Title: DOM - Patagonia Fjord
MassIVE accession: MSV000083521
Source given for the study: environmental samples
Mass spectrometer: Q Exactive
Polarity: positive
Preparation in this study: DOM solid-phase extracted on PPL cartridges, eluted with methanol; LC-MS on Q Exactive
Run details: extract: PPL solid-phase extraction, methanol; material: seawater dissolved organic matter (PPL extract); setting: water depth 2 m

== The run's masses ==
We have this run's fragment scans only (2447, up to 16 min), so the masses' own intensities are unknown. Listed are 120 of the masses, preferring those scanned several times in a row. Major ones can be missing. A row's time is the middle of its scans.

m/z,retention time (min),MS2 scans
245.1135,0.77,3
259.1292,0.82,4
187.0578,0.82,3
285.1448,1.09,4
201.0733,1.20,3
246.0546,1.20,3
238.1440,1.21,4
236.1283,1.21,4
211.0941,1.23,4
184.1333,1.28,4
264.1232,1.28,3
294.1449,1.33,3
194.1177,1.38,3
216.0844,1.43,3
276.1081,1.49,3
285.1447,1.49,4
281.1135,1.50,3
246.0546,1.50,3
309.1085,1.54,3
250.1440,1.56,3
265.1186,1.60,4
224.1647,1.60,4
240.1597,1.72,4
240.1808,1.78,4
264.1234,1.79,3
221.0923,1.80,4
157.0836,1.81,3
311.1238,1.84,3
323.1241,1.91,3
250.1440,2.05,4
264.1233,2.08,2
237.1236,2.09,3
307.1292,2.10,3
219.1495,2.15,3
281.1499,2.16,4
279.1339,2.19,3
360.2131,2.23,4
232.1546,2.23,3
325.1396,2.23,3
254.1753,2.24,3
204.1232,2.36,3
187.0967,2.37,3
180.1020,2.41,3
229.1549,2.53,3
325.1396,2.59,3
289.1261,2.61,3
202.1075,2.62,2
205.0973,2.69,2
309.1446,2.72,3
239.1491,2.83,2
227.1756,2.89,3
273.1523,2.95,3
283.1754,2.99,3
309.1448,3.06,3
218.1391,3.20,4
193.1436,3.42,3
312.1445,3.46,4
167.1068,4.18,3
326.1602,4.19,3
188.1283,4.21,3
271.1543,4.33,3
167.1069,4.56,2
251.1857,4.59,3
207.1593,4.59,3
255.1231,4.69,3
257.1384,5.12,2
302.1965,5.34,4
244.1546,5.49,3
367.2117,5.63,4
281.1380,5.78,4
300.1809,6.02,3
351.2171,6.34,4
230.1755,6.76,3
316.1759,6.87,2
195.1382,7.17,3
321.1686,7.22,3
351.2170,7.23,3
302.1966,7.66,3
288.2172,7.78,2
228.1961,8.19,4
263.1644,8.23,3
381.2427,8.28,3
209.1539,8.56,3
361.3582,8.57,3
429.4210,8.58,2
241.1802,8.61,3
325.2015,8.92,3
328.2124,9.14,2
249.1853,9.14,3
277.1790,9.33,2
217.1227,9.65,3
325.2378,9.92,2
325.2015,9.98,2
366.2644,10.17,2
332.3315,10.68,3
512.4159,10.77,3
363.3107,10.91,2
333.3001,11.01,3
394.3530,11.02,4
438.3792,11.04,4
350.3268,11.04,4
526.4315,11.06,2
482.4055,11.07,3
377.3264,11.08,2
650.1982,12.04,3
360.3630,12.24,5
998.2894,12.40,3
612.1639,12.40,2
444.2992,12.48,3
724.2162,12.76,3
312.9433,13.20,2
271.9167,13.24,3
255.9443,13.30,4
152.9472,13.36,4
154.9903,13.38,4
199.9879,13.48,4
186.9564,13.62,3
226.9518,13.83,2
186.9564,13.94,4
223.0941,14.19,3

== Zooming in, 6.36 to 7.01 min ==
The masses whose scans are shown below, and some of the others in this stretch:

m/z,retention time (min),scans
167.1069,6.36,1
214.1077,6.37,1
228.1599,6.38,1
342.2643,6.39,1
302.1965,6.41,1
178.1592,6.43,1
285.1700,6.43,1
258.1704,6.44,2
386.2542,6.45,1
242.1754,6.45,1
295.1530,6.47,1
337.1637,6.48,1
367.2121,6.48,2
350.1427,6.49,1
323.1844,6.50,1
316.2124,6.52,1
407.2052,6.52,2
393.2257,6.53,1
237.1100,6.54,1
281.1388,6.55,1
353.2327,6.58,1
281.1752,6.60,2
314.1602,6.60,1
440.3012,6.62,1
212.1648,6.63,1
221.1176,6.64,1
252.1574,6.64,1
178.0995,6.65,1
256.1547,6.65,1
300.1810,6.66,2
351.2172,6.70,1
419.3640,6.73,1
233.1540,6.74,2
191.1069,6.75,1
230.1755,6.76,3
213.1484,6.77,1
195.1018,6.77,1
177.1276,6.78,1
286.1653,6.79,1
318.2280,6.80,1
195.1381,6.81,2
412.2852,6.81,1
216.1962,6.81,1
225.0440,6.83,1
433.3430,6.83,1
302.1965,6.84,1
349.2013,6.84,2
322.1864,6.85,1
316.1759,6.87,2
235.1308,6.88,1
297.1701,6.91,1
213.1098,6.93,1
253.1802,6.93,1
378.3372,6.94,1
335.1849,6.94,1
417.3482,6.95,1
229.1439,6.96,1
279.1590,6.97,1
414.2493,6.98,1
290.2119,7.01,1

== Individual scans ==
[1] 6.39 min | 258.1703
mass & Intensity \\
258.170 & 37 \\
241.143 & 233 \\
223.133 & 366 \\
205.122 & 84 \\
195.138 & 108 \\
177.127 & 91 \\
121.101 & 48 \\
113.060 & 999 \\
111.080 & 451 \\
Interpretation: The ion is C13H24NO4+. Estimated probability 1.00. Likely class: Lactones.
Assigned peaks:
  111.080: C7H11O+
  113.060: C6H9O2+
  177.127: C12H17O+
  195.138: C12H19O2+ loss of CH5NO2
  205.122: C13H17O2+ loss of 2 H2O + NH3
  223.133: C13H19O3+ loss of H2O + NH3
  241.143: C13H21O4+ loss of NH3
  258.170: precursor

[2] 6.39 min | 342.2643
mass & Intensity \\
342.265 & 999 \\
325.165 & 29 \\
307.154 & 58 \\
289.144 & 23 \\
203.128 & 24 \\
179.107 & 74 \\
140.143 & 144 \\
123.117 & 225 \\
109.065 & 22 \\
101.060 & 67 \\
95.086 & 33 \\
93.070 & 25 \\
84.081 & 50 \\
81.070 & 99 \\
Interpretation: The ion is C19H36NO4+. Estimated probability 0.96.
Assigned peaks:
  81.070: C6H9+
  84.081: C5H10N+
  93.070: C7H9+
  95.086: C7H11+
  101.060: C5H9O2+
  109.065: C7H9O+
  123.117: C9H15+
  140.143: C9H18N+
  179.107: C11H15O2+
  203.128: C10H19O4+
  342.265: precursor

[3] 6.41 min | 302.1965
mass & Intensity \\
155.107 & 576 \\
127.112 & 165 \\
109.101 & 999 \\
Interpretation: Likely formula C15H24O5 ([M+NH4]+, ion C15H28NO5+). Estimated probability 0.96.
Assigned peaks:
  109.101: C8H13+
  127.112: C8H15O+
  155.107: C9H15O2+

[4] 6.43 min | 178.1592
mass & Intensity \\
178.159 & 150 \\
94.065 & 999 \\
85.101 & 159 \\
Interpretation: Likely formula C12H19N ([M+H]+, ion C12H20N+). Estimated probability 0.98.
Assigned peaks:
  85.101: C6H13+ loss of C6H7N
  94.065: C6H8N+ loss of C6H12
  178.159: precursor

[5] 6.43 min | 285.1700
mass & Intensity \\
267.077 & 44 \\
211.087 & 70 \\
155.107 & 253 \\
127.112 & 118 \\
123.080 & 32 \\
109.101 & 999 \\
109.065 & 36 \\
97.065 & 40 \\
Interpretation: Elutes with scan 3, and the two masses fit one molecule, C15H24O5, as [M+NH4]+ there and [M+H]+ here. So this ion is probably C15H25O5+.
Assigned peaks:
  97.065: C6H9O+
  109.101: C8H13+
  127.112: C8H15O+
  155.107: C9H15O2+

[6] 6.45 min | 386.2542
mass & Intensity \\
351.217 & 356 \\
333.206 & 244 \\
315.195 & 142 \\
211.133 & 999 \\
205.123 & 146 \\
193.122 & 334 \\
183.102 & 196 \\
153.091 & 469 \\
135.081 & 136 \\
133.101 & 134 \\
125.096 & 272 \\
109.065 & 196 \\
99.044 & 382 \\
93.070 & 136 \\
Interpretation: Likely formula C20H32O6 ([M+NH4]+, ion C20H36NO6+). Estimated probability 0.95.
Assigned peaks:
  93.070: C7H9+
  99.044: C5H7O2+
  109.065: C7H9O+
  125.096: C8H13O+
  135.081: C9H11O+
  153.091: C9H13O2+
  183.102: C10H15O3+
  193.122: C12H17O2+
  205.123: C13H17O2+
  211.133: C12H19O3+
  315.195: C20H27O3+
  333.206: C20H29O4+ loss of 2 H2O + NH3
  351.217: C20H31O5+ loss of H2O + NH3

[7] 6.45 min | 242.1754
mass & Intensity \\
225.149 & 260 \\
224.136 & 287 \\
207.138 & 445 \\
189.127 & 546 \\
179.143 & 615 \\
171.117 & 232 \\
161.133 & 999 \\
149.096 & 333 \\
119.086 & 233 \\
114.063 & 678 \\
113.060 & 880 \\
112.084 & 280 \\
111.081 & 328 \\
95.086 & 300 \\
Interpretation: Likely formula C13H20O3 ([M+NH4]+, ion C13H24NO3+). Estimated probability 0.94.
Assigned peaks:
  95.086: C7H11+
  111.081: C7H11O+
  113.060: C6H9O2+
  119.086: C9H11+
  149.096: C10H13O+
  161.133: C12H17+
  171.117: C13H15+
  179.143: C12H19O+ loss of CH5NO2
  189.127: C13H17O+ loss of 2 H2O + NH3
  207.138: C13H19O2+ loss of H2O + NH3
  225.149: C13H21O3+ loss of NH3

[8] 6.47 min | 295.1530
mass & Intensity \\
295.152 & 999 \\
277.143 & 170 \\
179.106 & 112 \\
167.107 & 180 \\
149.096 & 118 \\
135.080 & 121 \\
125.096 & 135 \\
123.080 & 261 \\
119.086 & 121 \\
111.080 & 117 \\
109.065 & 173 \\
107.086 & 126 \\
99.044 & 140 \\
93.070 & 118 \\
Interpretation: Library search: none. No confident formula. Mass differences fit H2O to 277.143. By mass alone: 167.107 C10H15O2+, 149.096 C10H13O+, 135.080 C9H11O+, 125.096 C8H13O+, 119.086 C9H11+, 111.080 C7H11O+, 109.065 C7H9O+, 107.086 C8H11+, 99.044 C5H7O2+, 93.070 C7H9+.

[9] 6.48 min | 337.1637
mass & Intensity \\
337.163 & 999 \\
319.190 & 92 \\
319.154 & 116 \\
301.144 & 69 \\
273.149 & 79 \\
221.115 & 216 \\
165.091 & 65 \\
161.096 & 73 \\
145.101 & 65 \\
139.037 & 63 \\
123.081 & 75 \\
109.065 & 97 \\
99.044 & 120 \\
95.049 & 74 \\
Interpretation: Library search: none. No confident formula. Mass differences fit H2O to 319.154. By mass alone: 165.091 C10H13O2+, 145.101 C11H13+, 109.065 C7H9O+, 99.044 C5H7O2+, 95.049 C6H7O+.

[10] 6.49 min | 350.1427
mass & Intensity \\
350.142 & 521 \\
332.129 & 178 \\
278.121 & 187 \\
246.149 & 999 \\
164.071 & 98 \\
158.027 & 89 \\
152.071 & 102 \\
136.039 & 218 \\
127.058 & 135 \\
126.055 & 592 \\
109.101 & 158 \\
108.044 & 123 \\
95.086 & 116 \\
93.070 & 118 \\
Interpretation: Best ion formula, uncertain: C18H24NO4S+. Estimated probability 0.60.
Assigned peaks:
  93.070: C7H9+
  95.086: C7H11+
  108.044: C6H6NO+
  109.101: C8H13+
  126.055: C6H8NO2+
  136.039: C7H6NO2+
  152.071: C8H10NO2+
  158.027: C6H8NO2S+
  164.071: C9H10NO2+
  246.149: C15H20NO2+
  278.121: C15H20NO2S+ loss of C3H4O2
  350.142: precursor

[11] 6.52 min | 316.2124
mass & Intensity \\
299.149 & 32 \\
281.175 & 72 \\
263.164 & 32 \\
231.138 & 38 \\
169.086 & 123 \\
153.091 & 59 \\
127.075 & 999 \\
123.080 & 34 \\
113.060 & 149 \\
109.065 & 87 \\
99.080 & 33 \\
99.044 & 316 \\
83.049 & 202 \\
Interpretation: Likely formula C16H26O5 ([M+NH4]+, ion C16H30NO5+). Estimated probability 0.95.
Assigned peaks:
  83.049: C5H7O+
  99.044: C5H7O2+
  109.065: C7H9O+
  113.060: C6H9O2+
  127.075: C7H11O2+
  153.091: C9H13O2+
  169.086: C9H13O3+
  281.175: C16H25O4+ loss of H2O + NH3

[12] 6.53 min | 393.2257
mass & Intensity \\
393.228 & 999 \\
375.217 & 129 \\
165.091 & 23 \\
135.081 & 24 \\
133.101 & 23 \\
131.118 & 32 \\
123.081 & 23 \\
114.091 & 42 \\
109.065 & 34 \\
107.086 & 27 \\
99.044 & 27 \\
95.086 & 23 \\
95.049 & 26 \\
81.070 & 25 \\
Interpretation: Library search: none. No confident formula. By mass alone: 165.091 C10H13O2+, 135.081 C9H11O+, 131.118 C6H15N2O+, 114.091 C6H12NO+, 109.065 C7H9O+, 107.086 C8H11+, 99.044 C5H7O2+, 95.086 C7H11+, 95.049 C6H7O+, 81.070 C6H9+.

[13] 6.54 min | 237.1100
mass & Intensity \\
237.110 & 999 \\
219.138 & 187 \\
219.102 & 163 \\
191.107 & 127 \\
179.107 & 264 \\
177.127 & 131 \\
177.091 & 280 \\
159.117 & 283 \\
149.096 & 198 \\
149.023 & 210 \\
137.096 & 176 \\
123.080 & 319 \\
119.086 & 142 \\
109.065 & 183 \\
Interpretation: Best ion formula, uncertain: C11H18NaO4+. Estimated probability 0.59.
Assigned peaks:
  109.065: C7H9O+
  119.086: C9H11+
  137.096: C9H13O+
  149.096: C10H13O+
  177.091: C11H13O2+
  179.107: C11H15O2+
  237.110: precursor

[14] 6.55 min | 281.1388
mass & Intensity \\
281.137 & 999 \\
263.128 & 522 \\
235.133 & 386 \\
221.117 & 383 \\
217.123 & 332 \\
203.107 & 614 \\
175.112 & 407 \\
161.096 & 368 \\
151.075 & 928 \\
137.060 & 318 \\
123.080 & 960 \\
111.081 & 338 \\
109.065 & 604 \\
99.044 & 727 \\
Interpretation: Likely formula C15H20O5 ([M+H]+, ion C15H21O5+). Estimated probability 0.73.
Assigned peaks:
  99.044: C5H7O2+
  109.065: C7H9O+
  111.081: C7H11O+
  137.060: C8H9O2+
  151.075: C9H11O2+
  161.096: C11H13O+
  175.112: C12H15O+
  203.107: C13H15O2+ loss of C2H6O3
  217.123: C14H17O2+ loss of CH2O2 + H2O
  221.117: C13H17O3+ loss of C2H4O2
  235.133: C14H19O3+ loss of CH2O2
  263.128: C15H19O4+ loss of H2O
  281.137: precursor
Candidates for C15H20O5 [M+H]+, with the chance of each:
  Phaseic acid, CC(C=CC1(O)C2(C)COC1(C)CC(=O)C2)=CC(=O)O, p=19%
  something else, p=81%

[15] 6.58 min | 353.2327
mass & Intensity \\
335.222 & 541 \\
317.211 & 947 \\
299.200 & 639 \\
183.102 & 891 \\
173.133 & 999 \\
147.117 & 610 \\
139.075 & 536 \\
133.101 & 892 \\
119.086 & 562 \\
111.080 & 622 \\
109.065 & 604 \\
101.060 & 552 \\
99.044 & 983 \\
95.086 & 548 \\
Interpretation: Likely formula C20H32O5 ([M+H]+, ion C20H33O5+). Estimated probability 0.85.
Assigned peaks:
  95.086: C7H11+
  99.044: C5H7O2+
  101.060: C5H9O2+
  109.065: C7H9O+
  111.080: C7H11O+
  119.086: C9H11+
  139.075: C8H11O2+
  147.117: C11H15+
  173.133: C13H17+
  183.102: C10H15O3+
  299.200: C20H27O2+ loss of 3 H2O
  317.211: C20H29O3+ loss of 2 H2O
  335.222: C20H31O4+ loss of H2O

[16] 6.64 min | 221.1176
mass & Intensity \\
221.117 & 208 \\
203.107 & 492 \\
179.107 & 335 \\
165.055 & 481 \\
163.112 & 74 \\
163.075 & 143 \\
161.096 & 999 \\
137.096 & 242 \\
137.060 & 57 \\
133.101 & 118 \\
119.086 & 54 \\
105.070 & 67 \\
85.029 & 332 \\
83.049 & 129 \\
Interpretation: The ion is C13H17O3+. Estimated probability 1.00.
Assigned peaks:
  83.049: C5H7O+
  85.029: C4H5O2+
  105.070: C8H9+
  119.086: C9H11+
  137.060: C8H9O2+ loss of C5H8O
  137.096: C9H13O+ loss of C4H4O2
  161.096: C11H13O+ loss of C2H4O2
  163.075: C10H11O2+ loss of C3H6O
  163.112: C11H15O+ loss of C2H2O2
  165.055: C9H9O3+ loss of C4H8
  179.107: C11H15O2+ loss of C2H2O
  203.107: C13H15O2+ loss of H2O
  221.117: precursor

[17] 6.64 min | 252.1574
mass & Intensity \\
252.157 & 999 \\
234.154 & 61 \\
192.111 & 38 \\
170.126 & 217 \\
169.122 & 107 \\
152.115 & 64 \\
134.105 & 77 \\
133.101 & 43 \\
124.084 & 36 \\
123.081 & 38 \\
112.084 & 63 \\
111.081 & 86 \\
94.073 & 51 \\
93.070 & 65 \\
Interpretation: The ion is C12H23NNaO3+. Another ion of the same compound would help confirm this.

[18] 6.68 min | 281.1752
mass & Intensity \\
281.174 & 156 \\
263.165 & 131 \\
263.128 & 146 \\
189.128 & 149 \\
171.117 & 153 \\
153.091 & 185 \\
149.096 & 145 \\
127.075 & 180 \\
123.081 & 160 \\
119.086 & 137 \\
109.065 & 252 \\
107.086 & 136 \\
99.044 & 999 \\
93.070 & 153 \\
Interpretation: Likely formula C16H24O4 ([M+H]+, ion C16H25O4+). Estimated probability 0.82.
Assigned peaks:
  93.070: C7H9+
  99.044: C5H7O2+
  107.086: C8H11+
  109.065: C7H9O+
  119.086: C9H11+
  127.075: C7H11O2+
  149.096: C10H13O+
  153.091: C9H13O2+
  171.117: C13H15+
  189.128: C13H17O+ loss of C3H8O3
  263.165: C16H23O3+ loss of H2O
  281.174: precursor

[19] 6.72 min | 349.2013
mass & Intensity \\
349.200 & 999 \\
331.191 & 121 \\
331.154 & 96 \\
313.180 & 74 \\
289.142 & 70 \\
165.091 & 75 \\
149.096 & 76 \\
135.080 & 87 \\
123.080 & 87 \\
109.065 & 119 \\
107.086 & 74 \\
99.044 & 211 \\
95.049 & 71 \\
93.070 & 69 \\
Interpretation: The ion is C20H29O5+. Estimated probability 0.99.
Assigned peaks:
  93.070: C7H9+
  95.049: C6H7O+
  99.044: C5H7O2+
  107.086: C8H11+
  109.065: C7H9O+
  135.080: C9H11O+
  149.096: C10H13O+
  165.091: C10H13O2+
  313.180: C20H25O3+ loss of 2 H2O
  331.191: C20H27O4+ loss of H2O
  349.200: precursor

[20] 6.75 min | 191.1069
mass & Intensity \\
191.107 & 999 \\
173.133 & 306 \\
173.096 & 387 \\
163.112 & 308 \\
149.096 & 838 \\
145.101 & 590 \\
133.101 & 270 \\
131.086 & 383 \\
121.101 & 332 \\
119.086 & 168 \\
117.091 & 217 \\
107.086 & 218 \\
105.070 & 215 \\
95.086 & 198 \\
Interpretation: The ion is C12H15O2+. Estimated probability 1.00.
Assigned peaks:
  95.086: C7H11+ loss of C5H4O2
  105.070: C8H9+ loss of C4H6O2
  107.086: C8H11+ loss of C4H4O2
  119.086: C9H11+ loss of C3H4O2
  131.086: C10H11+ loss of C2H4O2
  145.101: C11H13+ loss of CH2O2
  149.096: C10H13O+ loss of C2H2O
  163.112: C11H15O+ loss of CO
  173.096: C12H13O+ loss of H2O
  191.107: precursor

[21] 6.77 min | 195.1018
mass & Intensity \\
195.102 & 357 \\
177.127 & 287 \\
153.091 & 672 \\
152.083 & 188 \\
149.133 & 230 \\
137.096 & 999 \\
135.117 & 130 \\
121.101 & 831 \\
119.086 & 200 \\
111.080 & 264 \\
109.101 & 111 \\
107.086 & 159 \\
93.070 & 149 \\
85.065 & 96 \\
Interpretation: The ion is C11H15O3+. Estimated probability 1.00.
Assigned peaks:
  85.065: C5H9O+
  93.070: C7H9+
  107.086: C8H11+ loss of C3H4O3
  109.101: C8H13+ loss of C3H2O3
  111.080: C7H11O+ loss of C4H4O2
  119.086: C9H11+ loss of C2H4O3
  137.096: C9H13O+ loss of C2H2O2
  152.083: C9H12O2+•
  153.091: C9H13O2+ loss of C2H2O
  195.102: precursor

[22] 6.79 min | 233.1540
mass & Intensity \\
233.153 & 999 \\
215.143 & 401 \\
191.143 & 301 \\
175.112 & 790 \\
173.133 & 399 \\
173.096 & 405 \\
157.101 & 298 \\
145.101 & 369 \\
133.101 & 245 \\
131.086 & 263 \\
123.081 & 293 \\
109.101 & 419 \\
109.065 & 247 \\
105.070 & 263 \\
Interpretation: The ion is C15H21O2+. Estimated probability 1.00.
Assigned peaks:
  105.070: C8H9+
  109.065: C7H9O+
  109.101: C8H13+
  131.086: C10H11+
  145.101: C11H13+ loss of C4H8O2
  157.101: C12H13+ loss of C3H8O2
  173.096: C12H13O+ loss of C3H8O
  173.133: C13H17+ loss of C2H4O2
  175.112: C12H15O+ loss of C3H6O
  191.143: C13H19O+ loss of C2H2O
  215.143: C15H19O+ loss of H2O
  233.153: precursor

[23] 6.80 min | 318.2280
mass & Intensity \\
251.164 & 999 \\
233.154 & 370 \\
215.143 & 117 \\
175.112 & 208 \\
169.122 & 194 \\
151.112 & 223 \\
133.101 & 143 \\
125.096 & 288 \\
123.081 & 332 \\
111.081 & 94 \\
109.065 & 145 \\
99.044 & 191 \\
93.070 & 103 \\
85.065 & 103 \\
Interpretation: Likely formula C16H28O5 ([M+NH4]+, ion C16H32NO5+). Estimated probability 0.91.
Assigned peaks:
  85.065: C5H9O+
  93.070: C7H9+
  99.044: C5H7O2+
  109.065: C7H9O+
  111.081: C7H11O+
  125.096: C8H13O+
  151.112: C10H15O+
  169.122: C10H17O2+
  215.143: C15H19O+
  233.154: C15H21O2+
  251.164: C15H23O3+

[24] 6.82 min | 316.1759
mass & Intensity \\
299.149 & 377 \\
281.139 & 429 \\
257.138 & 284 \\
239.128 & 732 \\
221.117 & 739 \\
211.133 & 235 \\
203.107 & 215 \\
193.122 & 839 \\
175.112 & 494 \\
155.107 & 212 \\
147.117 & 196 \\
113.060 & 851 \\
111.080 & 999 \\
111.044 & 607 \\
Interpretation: Likely formula C15H22O6 ([M+NH4]+, ion C15H26NO6+). Estimated probability 0.99.
Assigned peaks:
  111.044: C6H7O2+
  111.080: C7H11O+
  113.060: C6H9O2+
  147.117: C11H15+
  155.107: C9H15O2+
  175.112: C12H15O+
  193.122: C12H17O2+
  203.107: C13H15O2+
  211.133: C12H19O3+
  221.117: C13H17O3+
  239.128: C13H19O4+ loss of C2H7NO2
  257.138: C13H21O5+ loss of C2H5NO
  281.139: C15H21O5+ loss of H2O + NH3
  299.149: C15H23O6+ loss of NH3

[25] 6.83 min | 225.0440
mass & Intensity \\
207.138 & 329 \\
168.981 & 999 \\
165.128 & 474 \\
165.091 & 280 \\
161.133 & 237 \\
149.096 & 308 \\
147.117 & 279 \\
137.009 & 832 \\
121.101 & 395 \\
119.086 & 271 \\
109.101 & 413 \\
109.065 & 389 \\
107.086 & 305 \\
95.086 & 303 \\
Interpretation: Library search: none. No confident formula. Mass differences fit C4H8 to 168.981. By mass alone: 109.065 C7H9O+.

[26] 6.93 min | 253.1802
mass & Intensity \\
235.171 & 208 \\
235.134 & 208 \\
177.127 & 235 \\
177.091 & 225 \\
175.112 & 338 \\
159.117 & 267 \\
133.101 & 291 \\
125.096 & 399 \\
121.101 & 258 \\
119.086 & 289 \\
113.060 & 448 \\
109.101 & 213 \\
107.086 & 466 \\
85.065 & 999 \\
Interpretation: The ion is C15H25O3+. Estimated probability 1.00.
Assigned peaks:
  85.065: C5H9O+
  107.086: C8H11+
  109.101: C8H13+
  113.060: C6H9O2+
  119.086: C9H11+
  125.096: C8H13O+
  159.117: C12H15+
  175.112: C12H15O+
  177.127: C12H17O+ loss of C3H8O2

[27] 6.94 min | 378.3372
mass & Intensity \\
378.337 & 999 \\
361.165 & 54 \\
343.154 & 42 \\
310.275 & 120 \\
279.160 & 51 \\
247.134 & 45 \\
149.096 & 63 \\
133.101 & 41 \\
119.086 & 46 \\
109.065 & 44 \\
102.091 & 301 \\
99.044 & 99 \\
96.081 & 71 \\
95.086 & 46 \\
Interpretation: Best ion formula, uncertain: C24H44NO2+. Estimated probability 0.62.
Assigned peaks:
  95.086: C7H11+
  96.081: C6H10N+
  99.044: C5H7O2+
  102.091: C5H12NO+
  109.065: C7H9O+
  119.086: C9H11+
  149.096: C10H13O+
  310.275: C19H36NO2+ loss of C5H8
  378.337: precursor

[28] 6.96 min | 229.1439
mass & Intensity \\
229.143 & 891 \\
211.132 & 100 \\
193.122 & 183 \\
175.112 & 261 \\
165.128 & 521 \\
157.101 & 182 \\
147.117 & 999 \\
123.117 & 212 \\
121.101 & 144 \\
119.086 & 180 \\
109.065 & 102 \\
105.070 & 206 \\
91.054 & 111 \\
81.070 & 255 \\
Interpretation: Likely the lipid FA 12:2;O2 (C12H20O4, [M+H]+). Estimated probability 0.74.
Assigned peaks:
  81.070: C6H9+
  91.054: C7H7+
  105.070: C8H9+
  109.065: C7H9O+
  119.086: C9H11+
  123.117: C9H15+
  147.117: C11H15+
  157.101: C12H13+
  165.128: C11H17O+ loss of CH2O2 + H2O
  175.112: C12H15O+ loss of 3 H2O
  193.122: C12H17O2+ loss of 2 H2O
  211.132: C12H19O3+ loss of H2O
  229.143: precursor

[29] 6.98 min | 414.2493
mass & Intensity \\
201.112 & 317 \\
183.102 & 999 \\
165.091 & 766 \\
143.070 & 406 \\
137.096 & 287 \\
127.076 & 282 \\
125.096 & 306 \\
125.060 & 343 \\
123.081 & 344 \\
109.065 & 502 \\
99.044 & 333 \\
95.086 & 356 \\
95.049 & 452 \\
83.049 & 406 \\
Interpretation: Likely formula C21H35NO7 ([M+H]+, ion C21H36NO7+). Estimated probability 0.86.
Assigned peaks:
  83.049: C5H7O+
  95.049: C6H7O+
  95.086: C7H11+
  99.044: C5H7O2+
  109.065: C7H9O+
  125.060: C7H9O2+
  125.096: C8H13O+
  127.076: C7H11O2+
  137.096: C9H13O+
  143.070: C7H11O3+
  165.091: C10H13O2+
  183.102: C10H15O3+
  201.112: C10H17O4+

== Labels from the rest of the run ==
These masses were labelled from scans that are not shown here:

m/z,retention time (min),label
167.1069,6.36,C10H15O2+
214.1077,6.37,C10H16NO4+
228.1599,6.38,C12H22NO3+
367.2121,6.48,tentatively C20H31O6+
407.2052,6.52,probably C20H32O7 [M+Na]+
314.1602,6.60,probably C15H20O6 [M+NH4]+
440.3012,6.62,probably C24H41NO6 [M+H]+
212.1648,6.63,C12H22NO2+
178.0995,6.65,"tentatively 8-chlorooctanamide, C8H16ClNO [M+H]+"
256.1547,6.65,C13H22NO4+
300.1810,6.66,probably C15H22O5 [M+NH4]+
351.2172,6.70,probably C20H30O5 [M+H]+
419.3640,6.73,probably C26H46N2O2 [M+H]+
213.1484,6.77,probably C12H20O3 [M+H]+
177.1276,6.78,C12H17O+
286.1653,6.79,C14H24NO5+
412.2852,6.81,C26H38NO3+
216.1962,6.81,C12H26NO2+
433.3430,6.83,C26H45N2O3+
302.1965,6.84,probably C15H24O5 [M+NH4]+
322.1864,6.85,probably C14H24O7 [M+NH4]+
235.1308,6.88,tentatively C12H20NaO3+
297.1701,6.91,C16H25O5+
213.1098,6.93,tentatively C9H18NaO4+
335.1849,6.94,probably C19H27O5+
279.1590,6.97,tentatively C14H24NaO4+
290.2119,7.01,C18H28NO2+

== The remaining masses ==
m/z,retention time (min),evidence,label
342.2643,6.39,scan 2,C19H36NO4+
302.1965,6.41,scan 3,probably C15H24O5 [M+NH4]+
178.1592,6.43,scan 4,probably C12H19N [M+H]+
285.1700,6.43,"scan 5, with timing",probably [M+H]+ of the molecule that gives 302.1965 (C15H24O5)
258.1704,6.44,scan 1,C13H24NO4+
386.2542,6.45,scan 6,probably C20H32O6 [M+NH4]+
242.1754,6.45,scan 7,probably C13H20O3 [M+NH4]+
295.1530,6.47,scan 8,unassigned
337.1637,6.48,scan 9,unassigned
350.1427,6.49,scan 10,tentatively C18H24NO4S+
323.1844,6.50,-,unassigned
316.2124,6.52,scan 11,probably C16H26O5 [M+NH4]+
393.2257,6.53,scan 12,unassigned
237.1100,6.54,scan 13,tentatively C11H18NaO4+
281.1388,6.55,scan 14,probably C15H20O5 [M+H]+
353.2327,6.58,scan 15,probably C20H32O5 [M+H]+
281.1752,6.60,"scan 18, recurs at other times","probably C16H24O4 [M+H]+ (perhaps background, or a peak's tail)"
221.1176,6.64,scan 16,C13H17O3+
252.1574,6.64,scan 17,probably C12H23NNaO3+
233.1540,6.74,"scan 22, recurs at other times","C15H21O2+ (perhaps background, or a peak's tail)"
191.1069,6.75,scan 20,C12H15O2+
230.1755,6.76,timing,probably [M+NH4]+ of the molecule that gives 213.1484 (C12H20O3)
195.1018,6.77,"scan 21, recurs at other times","C11H15O3+ (perhaps background, or a peak's tail)"
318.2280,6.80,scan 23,probably C16H28O5 [M+NH4]+
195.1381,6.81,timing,probably [M+H-H2O]+ of the molecule that gives 213.1484 (C12H20O3)
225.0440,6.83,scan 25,unassigned
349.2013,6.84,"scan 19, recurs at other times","C20H29O5+ (perhaps background, or a peak's tail)"
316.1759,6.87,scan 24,probably C15H22O6 [M+NH4]+
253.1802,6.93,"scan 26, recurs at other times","C15H25O3+ (perhaps background, or a peak's tail)"
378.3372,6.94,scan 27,tentatively C24H44NO2+
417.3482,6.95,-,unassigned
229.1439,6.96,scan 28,"likely FA 12:2;O2, C12H20O4 [M+H]+"
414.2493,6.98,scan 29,probably C21H35NO7 [M+H]+

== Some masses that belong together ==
- At 6.41 min, 2 masses probably come from one molecule, C15H24O5: 302.1965 [M+NH4]+ and 285.1700 [M+H]+.
- At 6.77 min, 3 masses probably come from one molecule, C12H20O3: 213.1484 [M+H]+, 230.1755 [M+NH4]+ and 195.1381 [M+H-H2O]+.